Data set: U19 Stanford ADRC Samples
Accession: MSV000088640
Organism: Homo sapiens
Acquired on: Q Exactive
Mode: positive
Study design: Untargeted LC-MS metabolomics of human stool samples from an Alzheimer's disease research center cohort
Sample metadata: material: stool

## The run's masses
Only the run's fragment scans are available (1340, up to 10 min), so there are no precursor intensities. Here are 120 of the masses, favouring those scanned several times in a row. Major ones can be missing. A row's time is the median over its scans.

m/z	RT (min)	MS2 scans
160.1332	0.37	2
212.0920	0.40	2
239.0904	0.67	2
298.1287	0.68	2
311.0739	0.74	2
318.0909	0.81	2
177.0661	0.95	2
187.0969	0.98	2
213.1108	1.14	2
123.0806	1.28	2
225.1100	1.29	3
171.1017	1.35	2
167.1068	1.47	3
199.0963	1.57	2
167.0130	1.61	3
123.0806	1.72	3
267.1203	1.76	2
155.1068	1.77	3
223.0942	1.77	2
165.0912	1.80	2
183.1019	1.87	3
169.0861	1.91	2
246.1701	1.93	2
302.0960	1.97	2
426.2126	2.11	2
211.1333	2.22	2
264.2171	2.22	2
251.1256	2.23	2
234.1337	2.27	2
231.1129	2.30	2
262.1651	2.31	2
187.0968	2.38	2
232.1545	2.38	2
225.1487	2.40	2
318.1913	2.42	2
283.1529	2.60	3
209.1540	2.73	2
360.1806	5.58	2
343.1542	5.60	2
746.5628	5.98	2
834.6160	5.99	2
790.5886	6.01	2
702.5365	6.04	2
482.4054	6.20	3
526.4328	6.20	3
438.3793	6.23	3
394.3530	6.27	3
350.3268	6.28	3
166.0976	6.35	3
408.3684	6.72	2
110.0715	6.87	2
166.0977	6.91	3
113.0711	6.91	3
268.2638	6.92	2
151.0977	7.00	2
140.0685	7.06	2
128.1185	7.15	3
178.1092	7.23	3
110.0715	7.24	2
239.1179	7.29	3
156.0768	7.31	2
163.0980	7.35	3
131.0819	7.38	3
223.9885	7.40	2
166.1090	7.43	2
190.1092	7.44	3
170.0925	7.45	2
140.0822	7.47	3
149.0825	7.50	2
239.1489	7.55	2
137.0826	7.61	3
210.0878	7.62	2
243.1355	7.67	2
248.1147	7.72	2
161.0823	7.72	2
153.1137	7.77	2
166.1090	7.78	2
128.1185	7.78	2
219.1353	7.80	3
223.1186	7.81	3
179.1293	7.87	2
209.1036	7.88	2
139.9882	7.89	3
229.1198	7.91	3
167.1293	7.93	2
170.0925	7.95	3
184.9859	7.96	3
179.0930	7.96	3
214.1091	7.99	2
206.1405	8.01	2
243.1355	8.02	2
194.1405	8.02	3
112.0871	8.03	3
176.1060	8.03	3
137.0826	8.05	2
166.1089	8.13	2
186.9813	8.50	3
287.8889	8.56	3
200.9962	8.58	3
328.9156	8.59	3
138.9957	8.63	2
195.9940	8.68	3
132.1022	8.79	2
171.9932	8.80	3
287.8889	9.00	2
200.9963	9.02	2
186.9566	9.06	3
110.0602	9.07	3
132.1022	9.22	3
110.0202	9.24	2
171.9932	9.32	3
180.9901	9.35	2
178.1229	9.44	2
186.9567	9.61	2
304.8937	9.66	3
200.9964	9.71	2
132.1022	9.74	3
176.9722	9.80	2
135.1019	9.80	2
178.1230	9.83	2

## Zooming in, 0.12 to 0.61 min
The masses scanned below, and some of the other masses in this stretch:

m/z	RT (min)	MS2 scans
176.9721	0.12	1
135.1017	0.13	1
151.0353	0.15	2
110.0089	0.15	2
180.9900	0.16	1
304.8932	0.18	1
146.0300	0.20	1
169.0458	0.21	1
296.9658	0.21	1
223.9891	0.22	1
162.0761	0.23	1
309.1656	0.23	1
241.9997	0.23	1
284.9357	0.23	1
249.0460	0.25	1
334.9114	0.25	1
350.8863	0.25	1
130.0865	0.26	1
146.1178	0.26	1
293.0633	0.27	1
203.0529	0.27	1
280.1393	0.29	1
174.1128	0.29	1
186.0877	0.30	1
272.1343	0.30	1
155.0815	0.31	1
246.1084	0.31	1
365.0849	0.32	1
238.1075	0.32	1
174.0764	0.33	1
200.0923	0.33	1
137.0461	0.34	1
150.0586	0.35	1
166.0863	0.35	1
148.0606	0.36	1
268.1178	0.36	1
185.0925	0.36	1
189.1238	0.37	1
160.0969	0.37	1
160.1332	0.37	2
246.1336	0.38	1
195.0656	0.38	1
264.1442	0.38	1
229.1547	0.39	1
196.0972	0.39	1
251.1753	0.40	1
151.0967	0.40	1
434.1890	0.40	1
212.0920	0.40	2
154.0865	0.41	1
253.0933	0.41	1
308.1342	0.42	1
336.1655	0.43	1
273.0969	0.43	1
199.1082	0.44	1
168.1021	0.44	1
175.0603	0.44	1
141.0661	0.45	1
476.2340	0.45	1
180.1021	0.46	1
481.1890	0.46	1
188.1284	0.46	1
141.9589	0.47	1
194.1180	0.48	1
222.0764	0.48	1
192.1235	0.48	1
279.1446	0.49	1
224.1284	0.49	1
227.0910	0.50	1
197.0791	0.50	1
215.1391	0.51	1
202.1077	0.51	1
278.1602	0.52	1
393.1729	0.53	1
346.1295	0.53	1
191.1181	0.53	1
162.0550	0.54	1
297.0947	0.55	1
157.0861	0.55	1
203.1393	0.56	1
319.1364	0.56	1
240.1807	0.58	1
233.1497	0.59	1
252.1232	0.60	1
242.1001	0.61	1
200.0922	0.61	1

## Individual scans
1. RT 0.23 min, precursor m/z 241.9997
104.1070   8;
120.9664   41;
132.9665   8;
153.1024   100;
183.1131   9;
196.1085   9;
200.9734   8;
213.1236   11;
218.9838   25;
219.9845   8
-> Likely inorganic or metal-containing ion. A better scan would help confirm this. Confidence 0.78.

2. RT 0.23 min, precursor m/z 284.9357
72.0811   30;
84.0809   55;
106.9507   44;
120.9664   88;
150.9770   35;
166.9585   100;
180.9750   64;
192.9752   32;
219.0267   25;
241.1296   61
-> Likely inorganic or metal-containing ion. A better scan would help confirm this. Confidence 0.76.

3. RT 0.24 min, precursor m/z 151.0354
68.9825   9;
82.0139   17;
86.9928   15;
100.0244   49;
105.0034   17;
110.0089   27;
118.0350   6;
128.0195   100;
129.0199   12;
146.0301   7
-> Likely magnesium adduct ion: MgC5H7N2O2+. Confidence 0.79.

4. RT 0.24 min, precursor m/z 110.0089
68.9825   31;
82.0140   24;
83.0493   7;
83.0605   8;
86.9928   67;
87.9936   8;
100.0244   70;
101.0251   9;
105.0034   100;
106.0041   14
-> Likely magnesium adduct ion: MgC3H4NO2+. Confidence 0.96.

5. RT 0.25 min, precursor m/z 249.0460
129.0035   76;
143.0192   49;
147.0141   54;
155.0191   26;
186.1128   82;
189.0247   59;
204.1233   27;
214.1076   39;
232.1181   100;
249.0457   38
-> Precursor loses C2H4O2 to 189.0247. Formula: undetermined. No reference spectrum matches.

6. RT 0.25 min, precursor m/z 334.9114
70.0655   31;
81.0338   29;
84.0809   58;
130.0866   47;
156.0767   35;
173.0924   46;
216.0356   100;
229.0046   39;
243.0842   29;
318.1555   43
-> Small ions: 130.0866 C6H12NO2+, 84.0809 C5H10N+, 81.0338 C5H5O+, 70.0655 C4H8N+. Formula: undetermined. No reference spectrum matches.

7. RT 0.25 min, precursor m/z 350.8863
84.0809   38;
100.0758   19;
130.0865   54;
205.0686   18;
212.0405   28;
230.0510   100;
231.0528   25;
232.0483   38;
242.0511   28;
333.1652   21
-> Likely inorganic or metal-containing ion. A better scan would help confirm this. Confidence 0.77.

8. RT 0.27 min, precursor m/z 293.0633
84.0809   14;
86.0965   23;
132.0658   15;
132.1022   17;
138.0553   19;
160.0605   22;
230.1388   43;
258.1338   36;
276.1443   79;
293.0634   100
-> Small ions: 160.0605 C6H10NO4+, 138.0553 C7H8NO2+, 132.1022 C6H14NO2+, 132.0658 C5H10NO3+, 86.0965 C5H12N+, 84.0809 C5H10N+. Formula: undetermined. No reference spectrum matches.

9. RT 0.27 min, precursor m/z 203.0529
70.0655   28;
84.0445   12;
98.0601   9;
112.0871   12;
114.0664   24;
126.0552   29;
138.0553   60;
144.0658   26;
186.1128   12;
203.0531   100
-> Small ions: 138.0553 C7H8NO2+, 126.0552 C6H8NO2+, 98.0601 C5H8NO+, 84.0445 C4H6NO+. Formula: undetermined. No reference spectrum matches.

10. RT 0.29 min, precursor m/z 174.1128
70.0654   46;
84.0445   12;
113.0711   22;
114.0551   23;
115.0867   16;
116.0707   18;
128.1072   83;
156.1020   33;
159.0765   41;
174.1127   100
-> C8H16NO3+; most likely C8H15NO3 as [M+H]+. No structure assigned. Confidence 0.83.
Fragment ions: 174.1127 C8H16NO3+ precursor | 156.1020 C8H14NO2+ (loss of H2O) | 128.1072 C7H14NO+ (loss of CH2O2) | 116.0707 C5H10NO2+ (loss of C3H6O) | 114.0551 C5H8NO2+ (loss of C3H8O) | 84.0445 C4H6NO+ (loss of C4H10O2) | 70.0654 C4H8N+ (loss of C4H8O3)

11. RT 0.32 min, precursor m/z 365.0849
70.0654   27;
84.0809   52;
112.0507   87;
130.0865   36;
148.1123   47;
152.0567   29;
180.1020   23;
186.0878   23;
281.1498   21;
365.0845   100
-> Small ions: 148.1123 C10H14N+, 130.0865 C6H12NO2+, 112.0507 C4H6N3O+, 84.0809 C5H10N+, 70.0654 C4H8N+. Formula: undetermined. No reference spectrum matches.

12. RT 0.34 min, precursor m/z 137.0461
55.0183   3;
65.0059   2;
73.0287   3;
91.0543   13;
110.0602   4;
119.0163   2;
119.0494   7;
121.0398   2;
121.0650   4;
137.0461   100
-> C5H5N4O+; most likely C5H4N4O as [M+H]+. No structure assigned.

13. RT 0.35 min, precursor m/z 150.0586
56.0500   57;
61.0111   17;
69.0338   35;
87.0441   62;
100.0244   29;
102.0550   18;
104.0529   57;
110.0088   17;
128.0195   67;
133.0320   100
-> Tentatively Methionine, CSCCC(N)C(=O)O (C5H11NO2S, [M+H]+). Confidence 0.57.
Fragment ions: 133.0320 C5H9O2S+ (loss of NH3) | 104.0529 C4H10NS+ (loss of CH2O2) | 102.0550 C4H8NO2+ (loss of CH4S) | 87.0441 C4H7O2+ (loss of CH5NS) | 69.0338 C4H5O+ | 61.0111 C2H5S+ (loss of C3H7NO2) | 56.0500 C3H6N+ (loss of C2H6O2S)
Candidates for C5H11NO2S [M+H]+, with the chance of each: Methionine, CSCCC(N)C(=O)O 0.57 | something else 0.43

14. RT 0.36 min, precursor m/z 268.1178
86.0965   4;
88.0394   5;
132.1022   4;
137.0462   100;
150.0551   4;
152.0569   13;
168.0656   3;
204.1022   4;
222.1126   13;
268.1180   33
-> Best ion formula, uncertain: C13H18NO5+. The call may need more than this one scan.

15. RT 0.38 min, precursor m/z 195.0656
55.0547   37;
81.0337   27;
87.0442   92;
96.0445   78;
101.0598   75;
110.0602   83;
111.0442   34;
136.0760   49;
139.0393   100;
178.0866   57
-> Best ion formula, uncertain: C10H11O4+.

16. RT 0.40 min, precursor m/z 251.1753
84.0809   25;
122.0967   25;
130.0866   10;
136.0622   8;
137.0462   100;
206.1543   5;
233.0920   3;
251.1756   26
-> Small ions: 130.0866 C6H12NO2+, 122.0967 C8H12N+, 84.0809 C5H10N+. Formula: undetermined. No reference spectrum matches.

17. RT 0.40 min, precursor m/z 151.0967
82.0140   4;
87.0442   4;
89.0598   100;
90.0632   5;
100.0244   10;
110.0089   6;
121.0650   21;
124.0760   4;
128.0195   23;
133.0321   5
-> [M+H]+ of C6H14O4, probably Triethylene glycol, OCCOCCOCCO. Confidence 0.77.
Fragment ions: 89.0598 C4H9O2+ (piece *CCOCCO)
Candidates for C6H14O4 [M+H]+, with the chance of each: Triethylene glycol, OCCOCCOCCO 0.77 | something else 0.23

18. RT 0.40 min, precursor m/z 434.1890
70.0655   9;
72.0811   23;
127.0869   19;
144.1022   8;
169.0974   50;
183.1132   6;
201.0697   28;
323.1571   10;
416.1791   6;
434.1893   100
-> C17H32N5O4S2+; most likely C17H31N5O4S2 as [M+H]+. No structure assigned. Confidence 0.87. Class: Carboxylic acids and derivatives.
Fragment ions: 434.1893 C17H32N5O4S2+ precursor | 416.1791 C17H30N5O3S2+ (loss of H2O) | 323.1571 C12H27N4O2S2+ (loss of C5H5NO2) | 183.1132 C9H15N2O2+ | 169.0974 C8H13N2O2+ | 144.1022 C7H14NO2+ | 127.0869 C6H11N2O+ | 72.0811 C4H10N+ | 70.0655 C4H8N+

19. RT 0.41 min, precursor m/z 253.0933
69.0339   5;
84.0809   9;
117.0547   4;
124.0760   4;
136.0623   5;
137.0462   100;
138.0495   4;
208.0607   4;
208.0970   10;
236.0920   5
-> Likely Deoxyinosine, O=c1[nH]cnc2c1ncn2C1CC(O)C(CO)O1 or a close isomer (C10H12N4O4, [M+H]+). Confidence 0.71. Class: Purine nucleosides.
Fragment ions: 137.0462 C5H5N4O+ (loss of C5H8O3) | 124.0760 C7H10NO+ (loss of C3H3N3O3) | 84.0809 C5H10N+ (loss of C5H3N3O4) | 69.0339 C4H5O+ (loss of C6H8N4O3)
Candidates for C10H12N4O4 [M+H]+, with the chance of each: Deoxyinosine, O=c1[nH]cnc2c1ncn2C1CC(O)C(CO)O1 0.36 | something else 0.64

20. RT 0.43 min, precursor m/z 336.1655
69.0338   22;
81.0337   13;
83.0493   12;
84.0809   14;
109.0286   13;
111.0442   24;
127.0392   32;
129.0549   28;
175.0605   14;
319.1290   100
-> C14H26NO8+; most likely C14H22O8 as [M+NH4]+. No structure assigned. Confidence 0.84.
Fragment ions: 175.0605 C7H11O5+ (loss of C7H15NO3) | 129.0549 C6H9O3+ | 127.0392 C6H7O3+ | 111.0442 C6H7O2+ | 109.0286 C6H5O2+ | 83.0493 C5H7O+ | 81.0337 C5H5O+ | 69.0338 C4H5O+

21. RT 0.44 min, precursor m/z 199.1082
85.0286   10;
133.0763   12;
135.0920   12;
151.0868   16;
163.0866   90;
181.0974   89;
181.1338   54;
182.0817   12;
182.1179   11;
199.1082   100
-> C9H15N2O3+; most likely C9H14N2O3 as [M+H]+. No structure assigned. Confidence 0.88.
Fragment ions: 199.1082 C9H15N2O3+ precursor | 182.0817 C9H12NO3+ (loss of NH3) | 181.0974 C9H13N2O2+ (loss of H2O) | 163.0866 C9H11N2O+ (loss of 2 H2O) | 151.0868 C8H11N2O+ (loss of CH4O2) | 135.0920 C8H11N2+ (loss of CH2O2 + H2O) | 133.0763 C8H9N2+ | 85.0286 C4H5O2+ (loss of C5H10N2O)
Candidates for C9H14N2O3 [M+H]+, with the chance of each: 2-Methyl-3-(2',3',4'-trihydroxybutyl)pyrazine, Cc1nccnc1CC(O)C(O)CO 0.08 | 4-(6-methylpyrazin-2-yl)butane-1,2,3-triol, Cc1cncc(CC(O)C(O)CO)n1 0.04 | something else 0.88

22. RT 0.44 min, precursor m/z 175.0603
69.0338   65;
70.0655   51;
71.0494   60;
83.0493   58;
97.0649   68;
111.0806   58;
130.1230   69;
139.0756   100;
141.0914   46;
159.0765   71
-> Small ions: 97.0649 C6H9O+, 83.0493 C5H7O+, 71.0494 C4H7O+, 70.0655 C4H8N+, 69.0338 C4H5O+. Formula: undetermined. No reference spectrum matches.

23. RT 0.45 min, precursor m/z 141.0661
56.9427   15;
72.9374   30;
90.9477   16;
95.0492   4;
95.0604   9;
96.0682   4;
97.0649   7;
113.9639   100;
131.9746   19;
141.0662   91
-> Best ion formula, uncertain: C6H9N2O2+. Much of the strong signal is not assigned to this ion.

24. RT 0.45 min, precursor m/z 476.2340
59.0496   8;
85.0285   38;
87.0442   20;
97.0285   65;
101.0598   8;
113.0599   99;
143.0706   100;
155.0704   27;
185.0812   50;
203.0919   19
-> C18H38NO13+; most likely C18H34O13 as [M+NH4]+. No structure assigned. Confidence 0.88.
Fragment ions: 203.0919 C9H15O5+ | 185.0812 C9H13O4+ | 155.0704 C8H11O3+ | 143.0706 C7H11O3+ | 113.0599 C6H9O2+ | 101.0598 C5H9O2+ | 97.0285 C5H5O2+ | 87.0442 C4H7O2+ | 85.0285 C4H5O2+ | 59.0496 C3H7O+

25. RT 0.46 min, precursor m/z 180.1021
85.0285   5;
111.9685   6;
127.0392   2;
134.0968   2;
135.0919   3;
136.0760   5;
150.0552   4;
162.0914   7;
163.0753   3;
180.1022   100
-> Precursor loses NH3 to 163.0753, H2O to 162.0914, CH2O2 to 134.0968. Small ions: 136.0760 C8H10NO+, 135.0919 C8H11N2+, 134.0968 C9H12N+, 85.0285 C4H5O2+. Formula: undetermined. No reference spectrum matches.

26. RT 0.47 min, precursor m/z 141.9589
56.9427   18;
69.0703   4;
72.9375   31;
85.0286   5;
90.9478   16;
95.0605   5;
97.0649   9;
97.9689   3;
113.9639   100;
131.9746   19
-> Likely iron adduct ion: FeC3H4NO2+. Confidence 0.97.

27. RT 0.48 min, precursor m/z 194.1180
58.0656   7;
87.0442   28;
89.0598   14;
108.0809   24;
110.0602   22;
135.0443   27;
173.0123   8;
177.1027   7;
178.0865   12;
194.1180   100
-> Best ion formula, uncertain: C11H16NO2+. Confidence 0.87.
Fragment ions: 194.1180 C11H16NO2+ precursor | 178.0865 C10H12NO2+ (loss of CH4) | 135.0443 C8H7O2+ (loss of C3H9N) | 110.0602 C6H8NO+ (loss of C5H8O) | 108.0809 C7H10N+ (loss of C4H6O2) | 87.0442 C4H7O2+ (loss of C7H9N) | 58.0656 C3H8N+ (loss of C8H8O2)

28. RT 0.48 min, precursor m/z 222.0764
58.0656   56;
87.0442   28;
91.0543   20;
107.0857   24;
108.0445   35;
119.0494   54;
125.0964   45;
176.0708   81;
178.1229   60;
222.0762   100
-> C11H12NO4+; most likely C11H11NO4 as [M+H]+. No structure assigned. Confidence 0.84.
Fragment ions: 222.0762 C11H12NO4+ precursor | 176.0708 C10H10NO2+ (loss of CH2O2) | 119.0494 C8H7O+ (loss of C3H5NO3) | 108.0445 C6H6NO+ (loss of C5H6O3) | 107.0857 C8H11+ (loss of C3HNO4) | 91.0543 C7H7+ (loss of C4H5NO4) | 87.0442 C4H7O2+ (loss of C7H5NO2) | 58.0656 C3H8N+ (loss of C8H4O4)

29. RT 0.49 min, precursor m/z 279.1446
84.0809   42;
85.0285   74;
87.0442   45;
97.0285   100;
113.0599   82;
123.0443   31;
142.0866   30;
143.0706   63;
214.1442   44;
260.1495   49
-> Small ions: 143.0706 C7H11O3+, 142.0866 C7H12NO2+, 113.0599 C6H9O2+, 87.0442 C4H7O2+, 85.0285 C4H5O2+, 84.0809 C5H10N+. Formula: undetermined. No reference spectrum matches.

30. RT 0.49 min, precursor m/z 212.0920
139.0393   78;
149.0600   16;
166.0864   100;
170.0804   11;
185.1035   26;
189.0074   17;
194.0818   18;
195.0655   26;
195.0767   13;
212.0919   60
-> Tentatively methyldopa, CC(N)(Cc1ccc(O)c(O)c1)C(=O)O (C10H13NO4, [M+H]+). Confidence 0.57.
Fragment ions: 212.0919 C10H14NO4+ precursor | 195.0655 C10H11O4+ (loss of NH3) | 194.0818 C10H12NO3+ (loss of H2O) | 170.0804 C8H12NO3+ (loss of C2H2O) | 166.0864 C9H12NO2+ (loss of CH2O2) | 149.0600 C9H9O2+ (loss of CH5NO2) | 139.0393 C7H7O3+ (loss of C3H7NO)
Candidates for C10H13NO4 [M+H]+, with the chance of each: methyldopa, CC(N)(Cc1ccc(O)c(O)c1)C(=O)O 0.57 | something else 0.43

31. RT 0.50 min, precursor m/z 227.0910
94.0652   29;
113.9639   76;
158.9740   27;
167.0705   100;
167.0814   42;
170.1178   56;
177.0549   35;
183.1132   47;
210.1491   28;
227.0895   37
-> Precursor loses C2H4O2 to 167.0705. Small ions: 167.0814 C8H11N2O2+, 167.0705 C9H11O3+, 94.0652 C6H8N+. Formula: undetermined. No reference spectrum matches.

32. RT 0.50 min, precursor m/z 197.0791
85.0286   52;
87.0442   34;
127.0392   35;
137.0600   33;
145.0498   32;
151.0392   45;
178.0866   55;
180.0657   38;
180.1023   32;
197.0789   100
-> Small ions: 145.0498 C6H9O4+, 137.0600 C8H9O2+, 127.0392 C6H7O3+, 87.0442 C4H7O2+, 85.0286 C4H5O2+. Formula: undetermined. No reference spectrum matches.

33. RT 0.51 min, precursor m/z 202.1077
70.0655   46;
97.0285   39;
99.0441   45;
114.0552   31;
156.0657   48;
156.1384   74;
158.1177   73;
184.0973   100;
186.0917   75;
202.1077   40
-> C9H16NO4+; most likely C9H15NO4 as [M+H]+. No structure assigned. Confidence 0.84.
Fragment ions: 202.1077 C9H16NO4+ precursor | 184.0973 C9H14NO3+ (loss of H2O) | 158.1177 C8H16NO2+ (loss of CO2) | 156.0657 C7H10NO3+ (loss of C2H6O) | 114.0552 C5H8NO2+ (loss of C4H8O2) | 99.0441 C5H7O2+ (loss of C4H9NO2) | 97.0285 C5H5O2+ (loss of C4H11NO2) | 70.0655 C4H8N+ (loss of C5H8O4)
Candidates for C9H15NO4 [M+H]+, with the chance of each: 2-amino-7,8-dioxononanoic acid, CC(=O)C(=O)CCCCC(N)C(=O)O 0.06 | 4-(4-oxopentanoylamino)butanoic acid, CC(=O)CCC(=O)NCCCC(=O)O 0.04 | something else 0.90

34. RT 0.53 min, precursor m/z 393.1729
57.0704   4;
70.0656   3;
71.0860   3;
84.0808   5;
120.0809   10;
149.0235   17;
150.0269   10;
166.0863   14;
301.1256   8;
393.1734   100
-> Small ions: 120.0809 C8H10N+, 84.0808 C5H10N+, 71.0860 C5H11+, 70.0656 C4H8N+, 57.0704 C4H9+. Formula: undetermined. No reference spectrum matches.

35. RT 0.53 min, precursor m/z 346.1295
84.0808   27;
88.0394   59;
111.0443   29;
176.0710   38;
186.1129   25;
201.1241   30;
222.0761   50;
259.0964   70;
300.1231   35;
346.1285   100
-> Precursor loses CH2O2 to 300.1231. Formula candidates: C18H20NO6+ 0.53. Top candidate: [M+H]+ of C18H19NO6. Under C18H20NO6+: peaks explained: 300.1231 C17H18NO4+, 259.0964 C15H15O4+, 222.0761 C11H12NO4+, 176.0710 C10H10NO2+, 111.0443 C6H7O2+, 88.0394 C3H6NO2+, 84.0808 C5H10N+. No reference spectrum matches.

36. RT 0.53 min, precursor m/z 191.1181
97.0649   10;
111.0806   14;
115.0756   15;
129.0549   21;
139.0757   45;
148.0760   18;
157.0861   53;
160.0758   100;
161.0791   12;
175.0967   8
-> Tentatively N-Methylserotonin, CNCCc1c[nH]c2ccc(O)cc12 (C11H14N2O, [M+H]+). Much of the strong signal is not assigned to this ion.

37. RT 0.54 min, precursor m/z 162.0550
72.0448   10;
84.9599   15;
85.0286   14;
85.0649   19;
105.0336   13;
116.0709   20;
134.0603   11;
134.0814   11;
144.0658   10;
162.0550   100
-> C9H8NO2+; most likely C9H7NO2 as [M+H]+. No structure assigned.

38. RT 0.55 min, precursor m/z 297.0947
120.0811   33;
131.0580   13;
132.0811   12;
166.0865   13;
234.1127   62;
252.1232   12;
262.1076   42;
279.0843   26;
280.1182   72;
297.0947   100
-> Precursor loses H2O to 279.0843. Small ions: 166.0865 C9H12NO2+, 132.0811 C9H10N+, 120.0811 C8H10N+. Formula: undetermined. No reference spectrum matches.

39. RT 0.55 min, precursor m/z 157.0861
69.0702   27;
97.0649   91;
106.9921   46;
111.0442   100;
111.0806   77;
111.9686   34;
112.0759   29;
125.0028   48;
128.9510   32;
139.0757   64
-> Precursor loses H2O to 139.0757, CH2O2 to 111.0806, C2H6O to 111.0442, C2H4O2 to 97.0649. Small ions: 139.0757 C8H11O2+, 112.0759 C6H10NO+, 111.0806 C7H11O+, 111.0442 C6H7O2+, 97.0649 C6H9O+, 69.0702 C5H9+. Formula: undetermined. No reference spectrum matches.

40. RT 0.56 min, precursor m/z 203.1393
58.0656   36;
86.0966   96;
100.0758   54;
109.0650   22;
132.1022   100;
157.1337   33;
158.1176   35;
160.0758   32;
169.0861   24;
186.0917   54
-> C9H19N2O3+; most likely C9H18N2O3 as [M+H]+. No structure assigned. Confidence 0.85.
Fragment ions: 158.1176 C8H16NO2+ (loss of CH3NO) | 157.1337 C8H17N2O+ (loss of CH2O2) | 132.1022 C6H14NO2+ (loss of C3H5NO) | 109.0650 C7H9O+ | 100.0758 C5H10NO+ (loss of C4H9NO2) | 86.0966 C5H12N+ (loss of C4H7NO3) | 58.0656 C3H8N+ (loss of C6H11NO3)
Candidates for C9H18N2O3 [M+H]+, with the chance of each: Ala-Leu, CC(C)CC(NC(=O)C(C)N)C(=O)O 0.27 | Ala-Ile, CCC(C)C(NC(=O)C(C)N)C(=O)O 0.13 | something else 0.60

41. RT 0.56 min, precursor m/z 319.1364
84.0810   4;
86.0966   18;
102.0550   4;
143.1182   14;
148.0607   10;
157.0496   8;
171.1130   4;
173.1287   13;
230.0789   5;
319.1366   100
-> Small ions: 173.1287 C8H17N2O2+, 171.1130 C8H15N2O2+, 148.0607 C5H10NO4+, 143.1182 C7H15N2O+, 102.0550 C4H8NO2+, 86.0966 C5H12N+, 84.0810 C5H10N+. Formula candidates: C10H19N6O6+ 0.35. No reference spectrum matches.

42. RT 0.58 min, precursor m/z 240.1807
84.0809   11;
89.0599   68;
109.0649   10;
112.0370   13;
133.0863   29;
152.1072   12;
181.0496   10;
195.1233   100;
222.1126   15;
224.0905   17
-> Tentatively 3,6,9,12-Tetraoxatetradecan-1-ol, CCOCCOCCOCCOCCO (C10H22O5, [M+NH4]+). A better scan would help confirm this. Confidence 0.68.
Fragment ions: 195.1233 C8H19O5+ (loss of C2H7N) | 152.1072 C9H14NO+ | 109.0649 C7H9O+ | 89.0599 C4H9O2+
Candidates for C10H22O5 [M+NH4]+, with the chance of each: 3,6,9,12-Tetraoxatetradecan-1-ol, CCOCCOCCOCCOCCO 0.68 | something else 0.32

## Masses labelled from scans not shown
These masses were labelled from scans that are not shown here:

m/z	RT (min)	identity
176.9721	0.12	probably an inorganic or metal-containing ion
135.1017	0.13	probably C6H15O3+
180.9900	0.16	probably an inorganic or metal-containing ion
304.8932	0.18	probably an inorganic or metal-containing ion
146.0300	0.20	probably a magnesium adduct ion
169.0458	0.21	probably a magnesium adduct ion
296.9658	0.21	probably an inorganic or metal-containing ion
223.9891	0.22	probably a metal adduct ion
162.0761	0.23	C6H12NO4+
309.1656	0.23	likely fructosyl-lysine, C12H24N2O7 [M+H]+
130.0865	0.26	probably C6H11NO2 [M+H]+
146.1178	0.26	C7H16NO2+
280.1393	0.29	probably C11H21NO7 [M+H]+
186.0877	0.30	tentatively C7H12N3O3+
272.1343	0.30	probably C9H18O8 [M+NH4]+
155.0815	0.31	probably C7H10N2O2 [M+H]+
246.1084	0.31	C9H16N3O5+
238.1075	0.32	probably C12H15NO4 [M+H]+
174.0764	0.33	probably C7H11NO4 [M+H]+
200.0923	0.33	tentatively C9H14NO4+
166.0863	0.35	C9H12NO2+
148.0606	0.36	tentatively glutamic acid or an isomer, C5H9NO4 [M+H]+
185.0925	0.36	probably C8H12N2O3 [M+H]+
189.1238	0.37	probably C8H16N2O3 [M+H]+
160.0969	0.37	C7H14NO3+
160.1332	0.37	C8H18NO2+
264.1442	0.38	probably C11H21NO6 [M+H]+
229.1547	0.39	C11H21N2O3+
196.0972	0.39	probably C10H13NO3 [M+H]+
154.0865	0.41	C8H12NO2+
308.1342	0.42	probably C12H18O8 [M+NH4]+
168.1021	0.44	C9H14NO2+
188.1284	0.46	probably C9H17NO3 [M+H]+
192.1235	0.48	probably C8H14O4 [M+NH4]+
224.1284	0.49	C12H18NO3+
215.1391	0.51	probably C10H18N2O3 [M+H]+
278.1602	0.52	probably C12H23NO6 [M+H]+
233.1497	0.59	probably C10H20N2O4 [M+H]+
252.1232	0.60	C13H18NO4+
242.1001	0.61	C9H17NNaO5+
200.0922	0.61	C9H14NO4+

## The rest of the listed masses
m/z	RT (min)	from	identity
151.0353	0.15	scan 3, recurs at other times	probably a magnesium adduct ion (perhaps background, or a peak's tail)
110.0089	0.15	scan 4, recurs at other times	probably a magnesium adduct ion (perhaps background, or a peak's tail)
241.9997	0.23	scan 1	probably an inorganic or metal-containing ion
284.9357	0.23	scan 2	probably an inorganic or metal-containing ion
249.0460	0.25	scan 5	unknown
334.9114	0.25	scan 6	unknown
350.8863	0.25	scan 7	probably an inorganic or metal-containing ion
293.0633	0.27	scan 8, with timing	probably [M+K]+ of the molecule that gives 272.1343 (C9H18O8)
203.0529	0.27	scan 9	unknown
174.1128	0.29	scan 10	probably C8H15NO3 [M+H]+
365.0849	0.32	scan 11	unknown
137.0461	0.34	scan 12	probably C5H4N4O [M+H]+
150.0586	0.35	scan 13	tentatively Methionine, C5H11NO2S [M+H]+
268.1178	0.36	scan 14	tentatively C13H18NO5+
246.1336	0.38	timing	probably [M+H-H2O]+ of the molecule that gives 264.1442 (C11H21NO6)
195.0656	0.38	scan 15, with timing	probably [M+H-NH3]+ of the molecule that gives 212.0920 (tentatively methyldopa)
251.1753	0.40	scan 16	unknown
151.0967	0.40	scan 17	likely Triethylene glycol, C6H14O4 [M+H]+, usually a lab contaminant
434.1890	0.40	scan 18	probably C17H31N5O4S2 [M+H]+
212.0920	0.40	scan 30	tentatively methyldopa, C10H13NO4 [M+H]+
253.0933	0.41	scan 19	likely Deoxyinosine or an isomer, C10H12N4O4 [M+H]+
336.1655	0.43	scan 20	probably C14H22O8 [M+NH4]+
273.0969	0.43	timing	probably [M+H-H2O]+ of the molecule that gives 308.1342 (C12H18O8)
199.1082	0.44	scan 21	probably C9H14N2O3 [M+H]+
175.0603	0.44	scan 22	unknown
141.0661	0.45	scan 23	tentatively C6H9N2O2+ (the spectrum may be mixed)
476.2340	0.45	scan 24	probably C18H34O13 [M+NH4]+
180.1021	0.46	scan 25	unknown
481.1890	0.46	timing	probably [M+Na]+ of the molecule that gives 476.2340 (C18H34O13)
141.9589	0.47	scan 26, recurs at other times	probably an iron adduct ion (perhaps background, or a peak's tail)
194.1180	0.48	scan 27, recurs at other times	tentatively C11H16NO2+ (perhaps background, or a peak's tail)
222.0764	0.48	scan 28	probably C11H11NO4 [M+H]+
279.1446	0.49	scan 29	unknown
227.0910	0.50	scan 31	unknown
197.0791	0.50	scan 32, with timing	probably [M+Na]+ of the molecule that gives 192.1235 (C8H14O4)
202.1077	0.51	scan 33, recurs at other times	probably C9H15NO4 [M+H]+ (perhaps background, or a peak's tail)
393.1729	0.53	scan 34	unknown
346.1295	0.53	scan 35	unknown
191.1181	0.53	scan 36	tentatively N-Methylserotonin, C11H14N2O [M+H]+ (the spectrum may be mixed)
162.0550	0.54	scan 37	probably C9H7NO2 [M+H]+
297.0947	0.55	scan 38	unknown
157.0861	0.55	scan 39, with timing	probably [M+H-H2O]+ of the molecule that gives 192.1235 (C8H14O4)
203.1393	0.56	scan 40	probably C9H18N2O3 [M+H]+
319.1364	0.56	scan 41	unknown
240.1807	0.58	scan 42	tentatively 3,6,9,12-Tetraoxatetradecan-1-ol, C10H22O5 [M+NH4]+, usually a lab contaminant

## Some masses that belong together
- At 0.30 min, 2 masses probably come from one molecule, C9H18O8: 272.1343 [M+NH4]+ and 293.0633 [M+K]+.
- At 0.38 min, 2 masses probably come from one molecule, C11H21NO6: 264.1442 [M+H]+ and 246.1336 [M+H-H2O]+.
- At 0.40 min, 2 masses probably come from one molecule, tentatively methyldopa (C10H13NO4): 212.0920 [M+H]+ and 195.0656 [M+H-NH3]+.
- At 0.42 min, 2 masses probably come from one molecule, C12H18O8: 308.1342 [M+NH4]+ and 273.0969 [M+H-H2O]+.
- At 0.45 min, 2 masses probably come from one molecule, C18H34O13: 476.2340 [M+NH4]+ and 481.1890 [M+Na]+.
- At 0.48 min, 3 masses probably come from one molecule, C8H14O4: 192.1235 [M+NH4]+, 197.0791 [M+Na]+ and 157.0861 [M+H-H2O]+.